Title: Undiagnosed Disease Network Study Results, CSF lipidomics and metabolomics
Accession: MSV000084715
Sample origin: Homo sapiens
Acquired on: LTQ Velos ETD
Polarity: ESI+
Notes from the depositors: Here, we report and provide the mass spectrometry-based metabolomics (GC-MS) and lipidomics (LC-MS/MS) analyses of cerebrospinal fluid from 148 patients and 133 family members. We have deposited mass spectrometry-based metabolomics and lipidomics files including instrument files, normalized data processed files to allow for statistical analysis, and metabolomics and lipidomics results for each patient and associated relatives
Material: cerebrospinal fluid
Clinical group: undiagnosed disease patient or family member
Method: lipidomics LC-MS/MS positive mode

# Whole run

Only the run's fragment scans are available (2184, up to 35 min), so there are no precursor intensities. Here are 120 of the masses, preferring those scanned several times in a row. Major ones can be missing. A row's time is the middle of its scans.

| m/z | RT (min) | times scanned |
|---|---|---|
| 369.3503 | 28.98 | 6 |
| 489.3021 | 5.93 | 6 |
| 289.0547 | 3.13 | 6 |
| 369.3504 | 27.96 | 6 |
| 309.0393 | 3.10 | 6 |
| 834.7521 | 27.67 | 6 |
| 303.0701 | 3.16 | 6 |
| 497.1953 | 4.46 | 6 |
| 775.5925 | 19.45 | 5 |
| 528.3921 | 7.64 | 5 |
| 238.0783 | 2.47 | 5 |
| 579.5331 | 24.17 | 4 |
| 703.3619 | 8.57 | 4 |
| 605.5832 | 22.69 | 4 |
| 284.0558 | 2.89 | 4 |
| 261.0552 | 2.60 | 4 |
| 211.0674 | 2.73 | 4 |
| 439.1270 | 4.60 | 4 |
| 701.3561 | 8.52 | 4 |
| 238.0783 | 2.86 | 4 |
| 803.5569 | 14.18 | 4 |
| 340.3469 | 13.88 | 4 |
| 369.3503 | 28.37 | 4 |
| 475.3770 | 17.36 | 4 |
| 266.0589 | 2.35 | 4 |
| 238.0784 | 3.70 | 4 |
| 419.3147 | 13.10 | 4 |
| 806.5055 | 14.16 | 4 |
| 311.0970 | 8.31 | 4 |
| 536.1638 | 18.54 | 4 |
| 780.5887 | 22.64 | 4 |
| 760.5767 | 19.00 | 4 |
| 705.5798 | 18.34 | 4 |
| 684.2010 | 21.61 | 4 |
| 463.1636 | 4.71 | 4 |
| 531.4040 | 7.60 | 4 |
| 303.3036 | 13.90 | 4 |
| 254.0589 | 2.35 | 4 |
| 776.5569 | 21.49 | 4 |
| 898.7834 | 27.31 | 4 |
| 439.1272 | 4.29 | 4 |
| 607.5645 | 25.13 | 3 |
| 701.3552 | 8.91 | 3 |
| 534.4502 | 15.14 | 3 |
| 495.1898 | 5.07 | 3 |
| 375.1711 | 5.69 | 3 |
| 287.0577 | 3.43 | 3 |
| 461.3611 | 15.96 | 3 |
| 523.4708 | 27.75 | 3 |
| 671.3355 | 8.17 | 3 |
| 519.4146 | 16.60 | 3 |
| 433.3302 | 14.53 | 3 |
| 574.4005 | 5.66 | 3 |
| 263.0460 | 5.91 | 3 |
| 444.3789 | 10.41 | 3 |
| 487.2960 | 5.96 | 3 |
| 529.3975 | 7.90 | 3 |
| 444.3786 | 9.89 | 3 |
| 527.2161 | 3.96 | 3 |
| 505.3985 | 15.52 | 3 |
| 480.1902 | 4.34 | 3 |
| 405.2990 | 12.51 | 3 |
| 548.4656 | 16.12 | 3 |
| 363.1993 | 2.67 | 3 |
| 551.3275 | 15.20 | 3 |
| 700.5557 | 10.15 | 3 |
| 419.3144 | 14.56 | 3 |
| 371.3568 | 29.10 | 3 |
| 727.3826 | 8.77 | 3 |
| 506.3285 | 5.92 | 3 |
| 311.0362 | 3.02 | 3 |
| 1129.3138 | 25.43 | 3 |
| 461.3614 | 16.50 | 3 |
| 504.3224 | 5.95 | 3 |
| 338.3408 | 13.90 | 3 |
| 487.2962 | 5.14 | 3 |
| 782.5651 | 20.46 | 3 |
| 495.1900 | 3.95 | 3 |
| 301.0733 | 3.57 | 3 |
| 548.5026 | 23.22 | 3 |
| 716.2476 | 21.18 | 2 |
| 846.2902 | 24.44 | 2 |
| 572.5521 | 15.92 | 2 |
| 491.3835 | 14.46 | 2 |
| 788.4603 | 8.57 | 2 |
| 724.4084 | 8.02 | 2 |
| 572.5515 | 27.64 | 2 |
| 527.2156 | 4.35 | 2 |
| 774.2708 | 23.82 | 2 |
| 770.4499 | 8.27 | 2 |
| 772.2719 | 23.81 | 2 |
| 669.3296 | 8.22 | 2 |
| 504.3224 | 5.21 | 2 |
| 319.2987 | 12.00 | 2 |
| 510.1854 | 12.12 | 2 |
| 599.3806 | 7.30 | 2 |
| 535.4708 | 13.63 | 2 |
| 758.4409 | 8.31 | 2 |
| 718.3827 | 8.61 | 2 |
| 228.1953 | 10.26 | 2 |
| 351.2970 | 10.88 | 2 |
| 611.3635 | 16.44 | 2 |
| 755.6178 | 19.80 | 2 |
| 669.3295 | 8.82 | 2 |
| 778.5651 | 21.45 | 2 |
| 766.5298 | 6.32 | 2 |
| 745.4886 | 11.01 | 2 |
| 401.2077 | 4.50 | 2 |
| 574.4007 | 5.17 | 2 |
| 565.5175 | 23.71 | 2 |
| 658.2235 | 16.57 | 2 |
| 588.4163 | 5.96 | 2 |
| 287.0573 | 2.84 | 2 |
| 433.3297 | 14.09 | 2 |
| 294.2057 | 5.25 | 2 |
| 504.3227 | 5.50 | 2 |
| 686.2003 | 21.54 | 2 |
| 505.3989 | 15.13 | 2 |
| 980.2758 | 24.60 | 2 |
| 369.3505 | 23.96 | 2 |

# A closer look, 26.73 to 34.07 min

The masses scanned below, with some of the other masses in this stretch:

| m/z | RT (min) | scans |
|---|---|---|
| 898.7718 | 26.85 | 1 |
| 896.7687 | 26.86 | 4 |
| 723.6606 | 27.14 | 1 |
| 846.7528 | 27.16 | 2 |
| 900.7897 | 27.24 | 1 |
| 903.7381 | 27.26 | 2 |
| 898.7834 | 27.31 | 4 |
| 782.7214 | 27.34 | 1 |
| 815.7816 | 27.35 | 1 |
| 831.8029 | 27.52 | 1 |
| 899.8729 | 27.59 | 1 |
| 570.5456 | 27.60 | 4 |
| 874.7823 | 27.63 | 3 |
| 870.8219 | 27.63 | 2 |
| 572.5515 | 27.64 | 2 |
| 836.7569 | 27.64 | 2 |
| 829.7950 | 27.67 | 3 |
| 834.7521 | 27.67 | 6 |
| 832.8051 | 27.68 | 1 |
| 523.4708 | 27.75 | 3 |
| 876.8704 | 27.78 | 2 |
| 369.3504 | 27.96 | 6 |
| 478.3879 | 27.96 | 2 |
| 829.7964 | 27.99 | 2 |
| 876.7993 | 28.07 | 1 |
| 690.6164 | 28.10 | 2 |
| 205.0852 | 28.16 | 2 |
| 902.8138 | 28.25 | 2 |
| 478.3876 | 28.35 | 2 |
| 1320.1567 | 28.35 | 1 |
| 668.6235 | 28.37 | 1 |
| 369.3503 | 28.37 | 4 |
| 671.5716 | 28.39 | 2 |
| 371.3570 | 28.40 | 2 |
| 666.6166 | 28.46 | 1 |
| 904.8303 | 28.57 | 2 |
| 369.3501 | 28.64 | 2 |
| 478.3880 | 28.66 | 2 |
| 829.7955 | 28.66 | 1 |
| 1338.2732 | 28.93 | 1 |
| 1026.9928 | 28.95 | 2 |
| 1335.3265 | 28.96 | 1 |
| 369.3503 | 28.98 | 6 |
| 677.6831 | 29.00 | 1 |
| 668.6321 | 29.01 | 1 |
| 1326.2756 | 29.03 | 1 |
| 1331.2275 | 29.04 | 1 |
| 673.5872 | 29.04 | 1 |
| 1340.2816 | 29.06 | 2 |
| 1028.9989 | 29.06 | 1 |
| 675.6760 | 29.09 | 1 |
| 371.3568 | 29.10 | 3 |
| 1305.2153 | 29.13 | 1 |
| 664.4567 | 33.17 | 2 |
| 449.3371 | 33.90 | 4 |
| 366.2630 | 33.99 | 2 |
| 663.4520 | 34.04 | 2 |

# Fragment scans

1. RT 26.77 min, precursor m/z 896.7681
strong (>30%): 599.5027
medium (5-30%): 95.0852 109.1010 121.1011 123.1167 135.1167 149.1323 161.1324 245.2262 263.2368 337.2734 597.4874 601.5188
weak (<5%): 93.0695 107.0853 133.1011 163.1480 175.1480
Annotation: Lipid: TG 54:6 (C57H98O6, [M+NH4]+).
Peak assignments: m/z 93.0695 C7H9+ | m/z 95.0852 C7H11+ | m/z 107.0853 C8H11+ | m/z 109.1010 C8H13+ | m/z 121.1011 C9H13+ | m/z 123.1167 C9H15+ | m/z 133.1011 C10H13+ | m/z 135.1167 C10H15+ | m/z 149.1323 C11H17+ | m/z 161.1324 C12H17+ | m/z 163.1480 C12H19+ | m/z 175.1480 C13H19+ | m/z 245.2262 C18H29+ | m/z 263.2368 C18H31O+ | m/z 337.2734 C21H37O3+ | m/z 597.4874 C39H65O4+ | m/z 599.5027 C39H67O4+ | m/z 601.5188 C39H69O4+

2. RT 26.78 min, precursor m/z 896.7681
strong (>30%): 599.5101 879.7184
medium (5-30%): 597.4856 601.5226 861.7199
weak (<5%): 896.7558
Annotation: Ion formula C57H102NO6+; adduct and structure open. Some main peaks are unassigned, so the spectrum may be mixed.

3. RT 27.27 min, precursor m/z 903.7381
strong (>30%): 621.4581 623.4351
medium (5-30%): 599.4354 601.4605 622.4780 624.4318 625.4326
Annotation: Ion formula C57H100NaO6+; adduct and structure open. This scan alone may not settle the call. Some main peaks are unassigned, so the spectrum may be mixed.

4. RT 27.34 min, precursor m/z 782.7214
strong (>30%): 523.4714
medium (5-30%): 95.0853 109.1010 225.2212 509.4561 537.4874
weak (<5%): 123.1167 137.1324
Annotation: Level 3: TG 45:0 | C48H92O6 | [M+NH4]+.
Peak assignments: m/z 95.0853 C7H11+ | m/z 109.1010 C8H13+ | m/z 123.1167 C9H15+ | m/z 225.2212 C15H29O+ | m/z 509.4561 C32H61O4+ | m/z 523.4714 C33H63O4+ | m/z 537.4874 C34H65O4+

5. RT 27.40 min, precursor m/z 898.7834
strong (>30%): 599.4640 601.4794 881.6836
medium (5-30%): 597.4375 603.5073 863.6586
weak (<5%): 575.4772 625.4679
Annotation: Ion formula probably C57H104NO6+. Some main peaks are unassigned, so the spectrum may be mixed.

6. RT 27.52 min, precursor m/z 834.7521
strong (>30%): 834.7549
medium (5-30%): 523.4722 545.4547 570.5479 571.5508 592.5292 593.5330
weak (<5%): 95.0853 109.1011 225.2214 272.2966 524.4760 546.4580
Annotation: Ion formula probably C52H100NO6+. This scan alone may not settle the call.

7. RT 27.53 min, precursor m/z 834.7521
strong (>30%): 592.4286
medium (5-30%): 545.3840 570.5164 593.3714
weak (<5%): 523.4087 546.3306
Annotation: Ion formula probably C52H100NO6+. This scan alone may not settle the call. Some main peaks are unassigned, so the spectrum may be mixed.

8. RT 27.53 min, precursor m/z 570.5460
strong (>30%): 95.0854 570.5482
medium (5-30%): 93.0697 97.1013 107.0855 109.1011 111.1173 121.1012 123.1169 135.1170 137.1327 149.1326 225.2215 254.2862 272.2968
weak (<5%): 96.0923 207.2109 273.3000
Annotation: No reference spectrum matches. Formula: undetermined. Low-mass fragments fit 149.1326 C11H17+, 137.1327 C10H17+, 135.1170 C10H15+, 123.1169 C9H15+, 121.1012 C9H13+, 109.1011 C8H13+, 107.0855 C8H11+, 97.1013 C7H13+, 95.0854 C7H11+, 93.0697 C7H9+.

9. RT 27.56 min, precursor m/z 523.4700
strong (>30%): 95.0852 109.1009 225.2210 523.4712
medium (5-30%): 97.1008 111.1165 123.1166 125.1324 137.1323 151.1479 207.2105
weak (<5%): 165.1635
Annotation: Ion formula probably C33H63O4+.
Peak assignments: m/z 95.0852 C7H11+ | m/z 97.1008 C7H13+ | m/z 109.1009 C8H13+ | m/z 111.1165 C8H15+ | m/z 123.1166 C9H15+ | m/z 125.1324 C9H17+ | m/z 137.1323 C10H17+ | m/z 151.1479 C11H19+ | m/z 207.2105 C15H27+ | m/z 225.2210 C15H29O+ | m/z 523.4712 precursor

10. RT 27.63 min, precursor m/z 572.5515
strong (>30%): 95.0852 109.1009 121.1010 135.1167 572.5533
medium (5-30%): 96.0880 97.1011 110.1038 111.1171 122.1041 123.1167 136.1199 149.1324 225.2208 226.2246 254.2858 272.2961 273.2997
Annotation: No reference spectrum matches. Formula: undetermined. Low-mass fragments fit 149.1324 C11H17+, 135.1167 C10H15+, 123.1167 C9H15+, 121.1010 C9H13+, 111.1171 C8H15+, 109.1009 C8H13+, 97.1011 C7H13+, 95.0852 C7H11+.

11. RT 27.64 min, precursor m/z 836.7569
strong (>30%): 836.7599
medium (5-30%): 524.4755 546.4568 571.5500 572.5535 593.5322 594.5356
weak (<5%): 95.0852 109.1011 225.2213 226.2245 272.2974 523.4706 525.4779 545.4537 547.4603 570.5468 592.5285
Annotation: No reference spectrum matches. Formula: undetermined. Low-mass fragments fit 109.1011 C8H13+, 95.0852 C7H11+.

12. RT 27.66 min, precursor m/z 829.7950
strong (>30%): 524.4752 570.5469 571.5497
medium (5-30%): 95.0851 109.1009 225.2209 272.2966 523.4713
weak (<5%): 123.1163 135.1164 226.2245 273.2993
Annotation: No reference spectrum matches. Formula: undetermined. Low-mass fragments fit 109.1009 C8H13+, 95.0851 C7H11+.

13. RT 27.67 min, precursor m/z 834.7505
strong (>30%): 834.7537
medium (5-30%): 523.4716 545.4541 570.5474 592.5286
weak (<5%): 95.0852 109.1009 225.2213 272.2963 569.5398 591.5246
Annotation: Ion formula probably C52H100NO6+. This scan alone may not settle the call.

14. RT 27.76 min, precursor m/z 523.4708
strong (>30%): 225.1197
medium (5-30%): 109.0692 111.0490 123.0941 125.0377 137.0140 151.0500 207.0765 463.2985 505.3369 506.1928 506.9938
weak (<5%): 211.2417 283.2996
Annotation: Ion formula C33H63O4+; adduct and structure open. This scan alone may not settle the call.

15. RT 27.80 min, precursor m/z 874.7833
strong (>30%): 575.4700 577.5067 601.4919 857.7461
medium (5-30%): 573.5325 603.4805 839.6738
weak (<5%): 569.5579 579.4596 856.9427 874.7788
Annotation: Ion formula probably C55H104NO6+. This scan alone may not settle the call.

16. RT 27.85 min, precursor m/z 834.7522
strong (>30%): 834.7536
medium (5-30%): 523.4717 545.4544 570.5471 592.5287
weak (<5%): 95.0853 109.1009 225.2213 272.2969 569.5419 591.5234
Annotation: Ion formula probably C52H100NO6+. This scan alone may not settle the call. Confidence 0.74.
Peak assignments: m/z 95.0853 C7H11+ | m/z 109.1009 C8H13+ | m/z 225.2213 C15H29O+ | m/z 523.4717 C33H63O4+ | m/z 592.5287 C37H70NO4+ | m/z 834.7536 precursor

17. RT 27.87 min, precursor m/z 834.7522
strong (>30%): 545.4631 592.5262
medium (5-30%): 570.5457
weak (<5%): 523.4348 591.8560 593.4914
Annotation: Ion formula probably C52H100NO6+. This scan alone may not settle the call.

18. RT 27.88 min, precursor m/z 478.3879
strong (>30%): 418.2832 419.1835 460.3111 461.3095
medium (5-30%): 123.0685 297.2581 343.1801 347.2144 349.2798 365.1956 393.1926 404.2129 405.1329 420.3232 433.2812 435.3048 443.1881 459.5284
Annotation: Ion formula C29H52NO4+; adduct and structure open. This scan alone may not settle the call. Some main peaks are unassigned, so the spectrum may be mixed.

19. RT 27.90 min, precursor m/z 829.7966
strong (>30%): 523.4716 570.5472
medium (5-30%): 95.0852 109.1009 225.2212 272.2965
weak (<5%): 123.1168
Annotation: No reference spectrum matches. Formula: undetermined. Low-mass fragments fit 109.1009 C8H13+, 95.0852 C7H11+.

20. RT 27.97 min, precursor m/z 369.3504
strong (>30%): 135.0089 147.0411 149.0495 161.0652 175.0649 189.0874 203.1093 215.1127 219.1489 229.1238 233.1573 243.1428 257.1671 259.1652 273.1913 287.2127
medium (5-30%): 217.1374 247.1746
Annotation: Ion formula C27H45+; adduct and structure open. This scan alone may not settle the call. Some main peaks are unassigned, so the spectrum may be mixed.

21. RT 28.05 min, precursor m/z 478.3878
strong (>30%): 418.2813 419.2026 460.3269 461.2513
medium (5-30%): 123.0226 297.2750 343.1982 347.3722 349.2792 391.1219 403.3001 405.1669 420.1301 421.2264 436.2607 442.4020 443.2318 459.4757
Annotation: Ion formula C29H52NO4+; adduct and structure open. This scan alone may not settle the call. Some main peaks are unassigned, so the spectrum may be mixed.

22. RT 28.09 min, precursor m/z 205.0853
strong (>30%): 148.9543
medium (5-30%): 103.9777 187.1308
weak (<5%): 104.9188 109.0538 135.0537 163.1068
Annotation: Ion formula probably C12H13O3+. This scan alone may not settle the call. Some main peaks are unassigned, so the spectrum may be mixed.

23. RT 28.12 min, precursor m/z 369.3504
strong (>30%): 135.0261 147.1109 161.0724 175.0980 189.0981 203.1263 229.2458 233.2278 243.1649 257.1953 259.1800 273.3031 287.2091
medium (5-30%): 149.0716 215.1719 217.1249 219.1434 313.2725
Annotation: Ion formula C27H45+; adduct and structure open. This scan alone may not settle the call. Some main peaks are unassigned, so the spectrum may be mixed.

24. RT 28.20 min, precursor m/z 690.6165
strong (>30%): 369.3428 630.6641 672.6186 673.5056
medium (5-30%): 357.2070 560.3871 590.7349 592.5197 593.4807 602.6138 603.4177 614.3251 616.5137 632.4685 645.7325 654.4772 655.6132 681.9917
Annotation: Ion formula probably C47H80NO2+. This scan alone may not settle the call. Some main peaks are unassigned, so the spectrum may be mixed.

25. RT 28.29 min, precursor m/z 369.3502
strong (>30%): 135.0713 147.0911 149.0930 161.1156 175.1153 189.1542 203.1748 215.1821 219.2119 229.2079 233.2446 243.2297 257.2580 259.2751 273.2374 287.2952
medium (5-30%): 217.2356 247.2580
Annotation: Ion formula C27H45+; adduct and structure open. This scan alone may not settle the call. Some main peaks are unassigned, so the spectrum may be mixed.

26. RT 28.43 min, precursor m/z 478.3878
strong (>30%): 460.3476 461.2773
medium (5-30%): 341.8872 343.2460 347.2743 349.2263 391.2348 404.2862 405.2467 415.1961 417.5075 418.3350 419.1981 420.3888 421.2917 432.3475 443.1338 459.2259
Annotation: Ion formula probably C29H52NO4+. Some main peaks are unassigned, so the spectrum may be mixed.

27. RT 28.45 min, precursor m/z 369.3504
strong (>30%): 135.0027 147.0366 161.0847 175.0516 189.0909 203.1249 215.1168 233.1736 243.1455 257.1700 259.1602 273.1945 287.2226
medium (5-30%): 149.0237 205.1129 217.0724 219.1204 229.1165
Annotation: Ion formula C27H45+; adduct and structure open. This scan alone may not settle the call. Some main peaks are unassigned, so the spectrum may be mixed.

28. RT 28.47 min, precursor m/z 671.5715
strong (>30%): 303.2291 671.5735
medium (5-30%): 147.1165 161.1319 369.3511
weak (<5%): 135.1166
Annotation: A weak lead: CE 18:2, C45H76O2, [M+Na]+. Confidence 0.58.
Peak assignments: m/z 147.1165 C11H15+ | m/z 161.1319 C12H17+ | m/z 303.2291 C18H32NaO2+ | m/z 369.3511 C27H45+ | m/z 671.5735 precursor

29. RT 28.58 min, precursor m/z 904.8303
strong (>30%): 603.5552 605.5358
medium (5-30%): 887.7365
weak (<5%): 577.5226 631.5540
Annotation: Ion formula C57H110NO6+; adduct and structure open. Confidence 1.00. Likely class: Glycerolipids.
Peak assignments: m/z 603.5552 C36H75O6+ | m/z 605.5358 C38H71NO4+•

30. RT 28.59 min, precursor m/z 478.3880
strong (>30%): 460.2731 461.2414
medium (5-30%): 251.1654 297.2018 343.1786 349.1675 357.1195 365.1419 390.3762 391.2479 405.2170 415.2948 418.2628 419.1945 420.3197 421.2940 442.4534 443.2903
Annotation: Ion formula probably C29H52NO4+. Some main peaks are unassigned, so the spectrum may be mixed.

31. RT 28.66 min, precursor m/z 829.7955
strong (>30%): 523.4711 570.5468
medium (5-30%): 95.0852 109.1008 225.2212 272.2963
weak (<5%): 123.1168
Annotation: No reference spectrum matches. Formula: undetermined. Low-mass fragments fit 109.1008 C8H13+, 95.0852 C7H11+.

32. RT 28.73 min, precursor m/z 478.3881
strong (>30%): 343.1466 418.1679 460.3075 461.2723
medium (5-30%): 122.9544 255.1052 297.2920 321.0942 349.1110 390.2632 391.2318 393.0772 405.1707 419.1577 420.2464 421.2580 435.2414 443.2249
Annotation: Ion formula probably C29H52NO4+. Some main peaks are unassigned, so the spectrum may be mixed.

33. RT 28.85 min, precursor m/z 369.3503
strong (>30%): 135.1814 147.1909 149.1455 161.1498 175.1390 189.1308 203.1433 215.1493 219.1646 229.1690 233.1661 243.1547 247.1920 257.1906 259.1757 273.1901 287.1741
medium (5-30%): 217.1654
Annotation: Ion formula probably C27H45+. This scan alone may not settle the call. Some main peaks are unassigned, so the spectrum may be mixed.

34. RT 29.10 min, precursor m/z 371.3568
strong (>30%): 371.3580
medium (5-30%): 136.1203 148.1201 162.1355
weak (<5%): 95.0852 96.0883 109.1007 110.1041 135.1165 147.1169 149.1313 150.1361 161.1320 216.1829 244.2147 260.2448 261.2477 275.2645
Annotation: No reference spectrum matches. Formula: undetermined. Low-mass fragments fit 161.1320 C12H17+, 147.1169 C11H15+, 135.1165 C10H15+, 109.1007 C8H13+, 95.0852 C7H11+.

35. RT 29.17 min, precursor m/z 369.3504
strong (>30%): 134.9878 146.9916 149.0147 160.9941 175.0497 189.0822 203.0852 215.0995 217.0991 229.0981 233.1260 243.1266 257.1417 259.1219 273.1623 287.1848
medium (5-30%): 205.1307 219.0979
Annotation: Ion formula C27H45+; adduct and structure open. This scan alone may not settle the call. Some main peaks are unassigned, so the spectrum may be mixed.

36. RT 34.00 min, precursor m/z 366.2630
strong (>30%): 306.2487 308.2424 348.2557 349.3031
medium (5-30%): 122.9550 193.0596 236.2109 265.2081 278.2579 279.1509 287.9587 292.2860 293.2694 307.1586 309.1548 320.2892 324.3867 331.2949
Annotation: Ion formula probably C21H36NO4+. Some main peaks are unassigned, so the spectrum may be mixed.

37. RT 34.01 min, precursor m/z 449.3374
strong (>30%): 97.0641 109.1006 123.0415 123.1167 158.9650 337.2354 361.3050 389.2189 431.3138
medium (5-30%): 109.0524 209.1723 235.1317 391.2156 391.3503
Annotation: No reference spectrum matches. Formula: undetermined. Low-mass fragments fit 123.1167 C9H15+, 109.1006 C8H13+.

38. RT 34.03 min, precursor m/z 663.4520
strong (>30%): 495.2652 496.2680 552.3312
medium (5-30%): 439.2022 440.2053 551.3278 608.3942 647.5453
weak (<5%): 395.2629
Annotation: Ion formula C42H64O4P+; adduct and structure open.

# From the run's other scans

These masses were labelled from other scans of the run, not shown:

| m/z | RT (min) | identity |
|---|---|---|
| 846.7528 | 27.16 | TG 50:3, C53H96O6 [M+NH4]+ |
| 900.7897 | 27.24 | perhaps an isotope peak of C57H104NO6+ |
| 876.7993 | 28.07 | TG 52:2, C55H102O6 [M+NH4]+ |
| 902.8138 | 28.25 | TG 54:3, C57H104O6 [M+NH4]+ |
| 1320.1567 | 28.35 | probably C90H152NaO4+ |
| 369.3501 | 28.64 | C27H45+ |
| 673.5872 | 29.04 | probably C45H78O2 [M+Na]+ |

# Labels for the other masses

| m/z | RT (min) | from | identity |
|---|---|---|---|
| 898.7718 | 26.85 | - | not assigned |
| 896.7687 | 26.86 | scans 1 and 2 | TG 54:6, C57H98O6 [M+NH4]+ |
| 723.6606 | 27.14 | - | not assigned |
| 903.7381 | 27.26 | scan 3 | probably C57H100NaO6+ (the spectrum may be mixed) |
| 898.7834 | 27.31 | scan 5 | tentatively C57H104NO6+ (the spectrum may be mixed) |
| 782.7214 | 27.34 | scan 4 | TG 45:0, C48H92O6 [M+NH4]+ |
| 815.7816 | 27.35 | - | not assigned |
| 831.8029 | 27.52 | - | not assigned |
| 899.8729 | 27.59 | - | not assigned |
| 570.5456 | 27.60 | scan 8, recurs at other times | not assigned (perhaps background, or a peak's tail) |
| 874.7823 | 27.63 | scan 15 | tentatively C55H104NO6+ |
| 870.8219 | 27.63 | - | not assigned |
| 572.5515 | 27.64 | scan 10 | not assigned |
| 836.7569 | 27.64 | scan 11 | not assigned |
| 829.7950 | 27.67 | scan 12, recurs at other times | not assigned (perhaps background, or a peak's tail) |
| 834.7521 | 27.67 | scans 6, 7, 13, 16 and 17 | tentatively C52H100NO6+ |
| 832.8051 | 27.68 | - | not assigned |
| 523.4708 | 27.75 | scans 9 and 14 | tentatively C33H63O4+ |
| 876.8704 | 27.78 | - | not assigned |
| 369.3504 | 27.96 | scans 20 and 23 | probably C27H45+ (the spectrum may be mixed) |
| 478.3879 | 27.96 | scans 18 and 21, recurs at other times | probably C29H52NO4+ (the spectrum may be mixed) (perhaps background, or a peak's tail) |
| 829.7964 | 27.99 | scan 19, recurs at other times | not assigned (perhaps background, or a peak's tail) |
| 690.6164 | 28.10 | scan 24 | tentatively C47H80NO2+ (the spectrum may be mixed) |
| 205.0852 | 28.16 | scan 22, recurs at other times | tentatively C12H13O3+ (the spectrum may be mixed) (perhaps background, or a peak's tail) |
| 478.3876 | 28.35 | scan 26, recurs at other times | tentatively C29H52NO4+ (the spectrum may be mixed) (perhaps background, or a peak's tail) |
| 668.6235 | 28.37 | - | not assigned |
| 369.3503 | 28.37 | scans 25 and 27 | probably C27H45+ (the spectrum may be mixed) |
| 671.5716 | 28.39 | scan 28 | tentatively CE 18:2, C45H76O2 [M+Na]+ |
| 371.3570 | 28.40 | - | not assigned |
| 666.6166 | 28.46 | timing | probably [M+NH4]+ of the molecule that gives 671.5716 (tentatively CE 18:2) |
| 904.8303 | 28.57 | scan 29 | C57H110NO6+ |
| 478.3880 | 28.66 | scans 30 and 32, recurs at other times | tentatively C29H52NO4+ (the spectrum may be mixed) (perhaps background, or a peak's tail) |
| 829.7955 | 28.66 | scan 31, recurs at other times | not assigned (perhaps background, or a peak's tail) |
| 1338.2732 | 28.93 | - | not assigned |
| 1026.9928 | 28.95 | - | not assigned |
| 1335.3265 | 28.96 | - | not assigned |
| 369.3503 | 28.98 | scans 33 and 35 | tentatively C27H45+ (the spectrum may be mixed) |
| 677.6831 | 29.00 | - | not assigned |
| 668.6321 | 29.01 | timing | probably [M+NH4]+ of the molecule that gives 673.5872 (C45H78O2) |
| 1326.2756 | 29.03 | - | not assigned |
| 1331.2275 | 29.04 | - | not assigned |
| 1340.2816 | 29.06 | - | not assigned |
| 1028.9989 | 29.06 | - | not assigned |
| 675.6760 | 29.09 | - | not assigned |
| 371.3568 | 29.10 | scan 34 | not assigned |
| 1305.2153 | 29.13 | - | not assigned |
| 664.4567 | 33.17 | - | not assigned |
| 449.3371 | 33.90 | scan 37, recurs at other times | not assigned (perhaps background, or a peak's tail) |
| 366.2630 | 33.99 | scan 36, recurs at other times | tentatively C21H36NO4+ (the spectrum may be mixed) (perhaps background, or a peak's tail) |
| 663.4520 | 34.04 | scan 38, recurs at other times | probably C42H64O4P+ (perhaps background, or a peak's tail) |

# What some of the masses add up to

- At 28.39 min, 2 masses probably come from one molecule, tentatively CE 18:2 (C45H76O2): 671.5716 [M+Na]+ and 666.6166 [M+NH4]+.
- At 29.04 min, 2 masses probably come from one molecule, C45H78O2: 673.5872 [M+Na]+ and 668.6321 [M+NH4]+.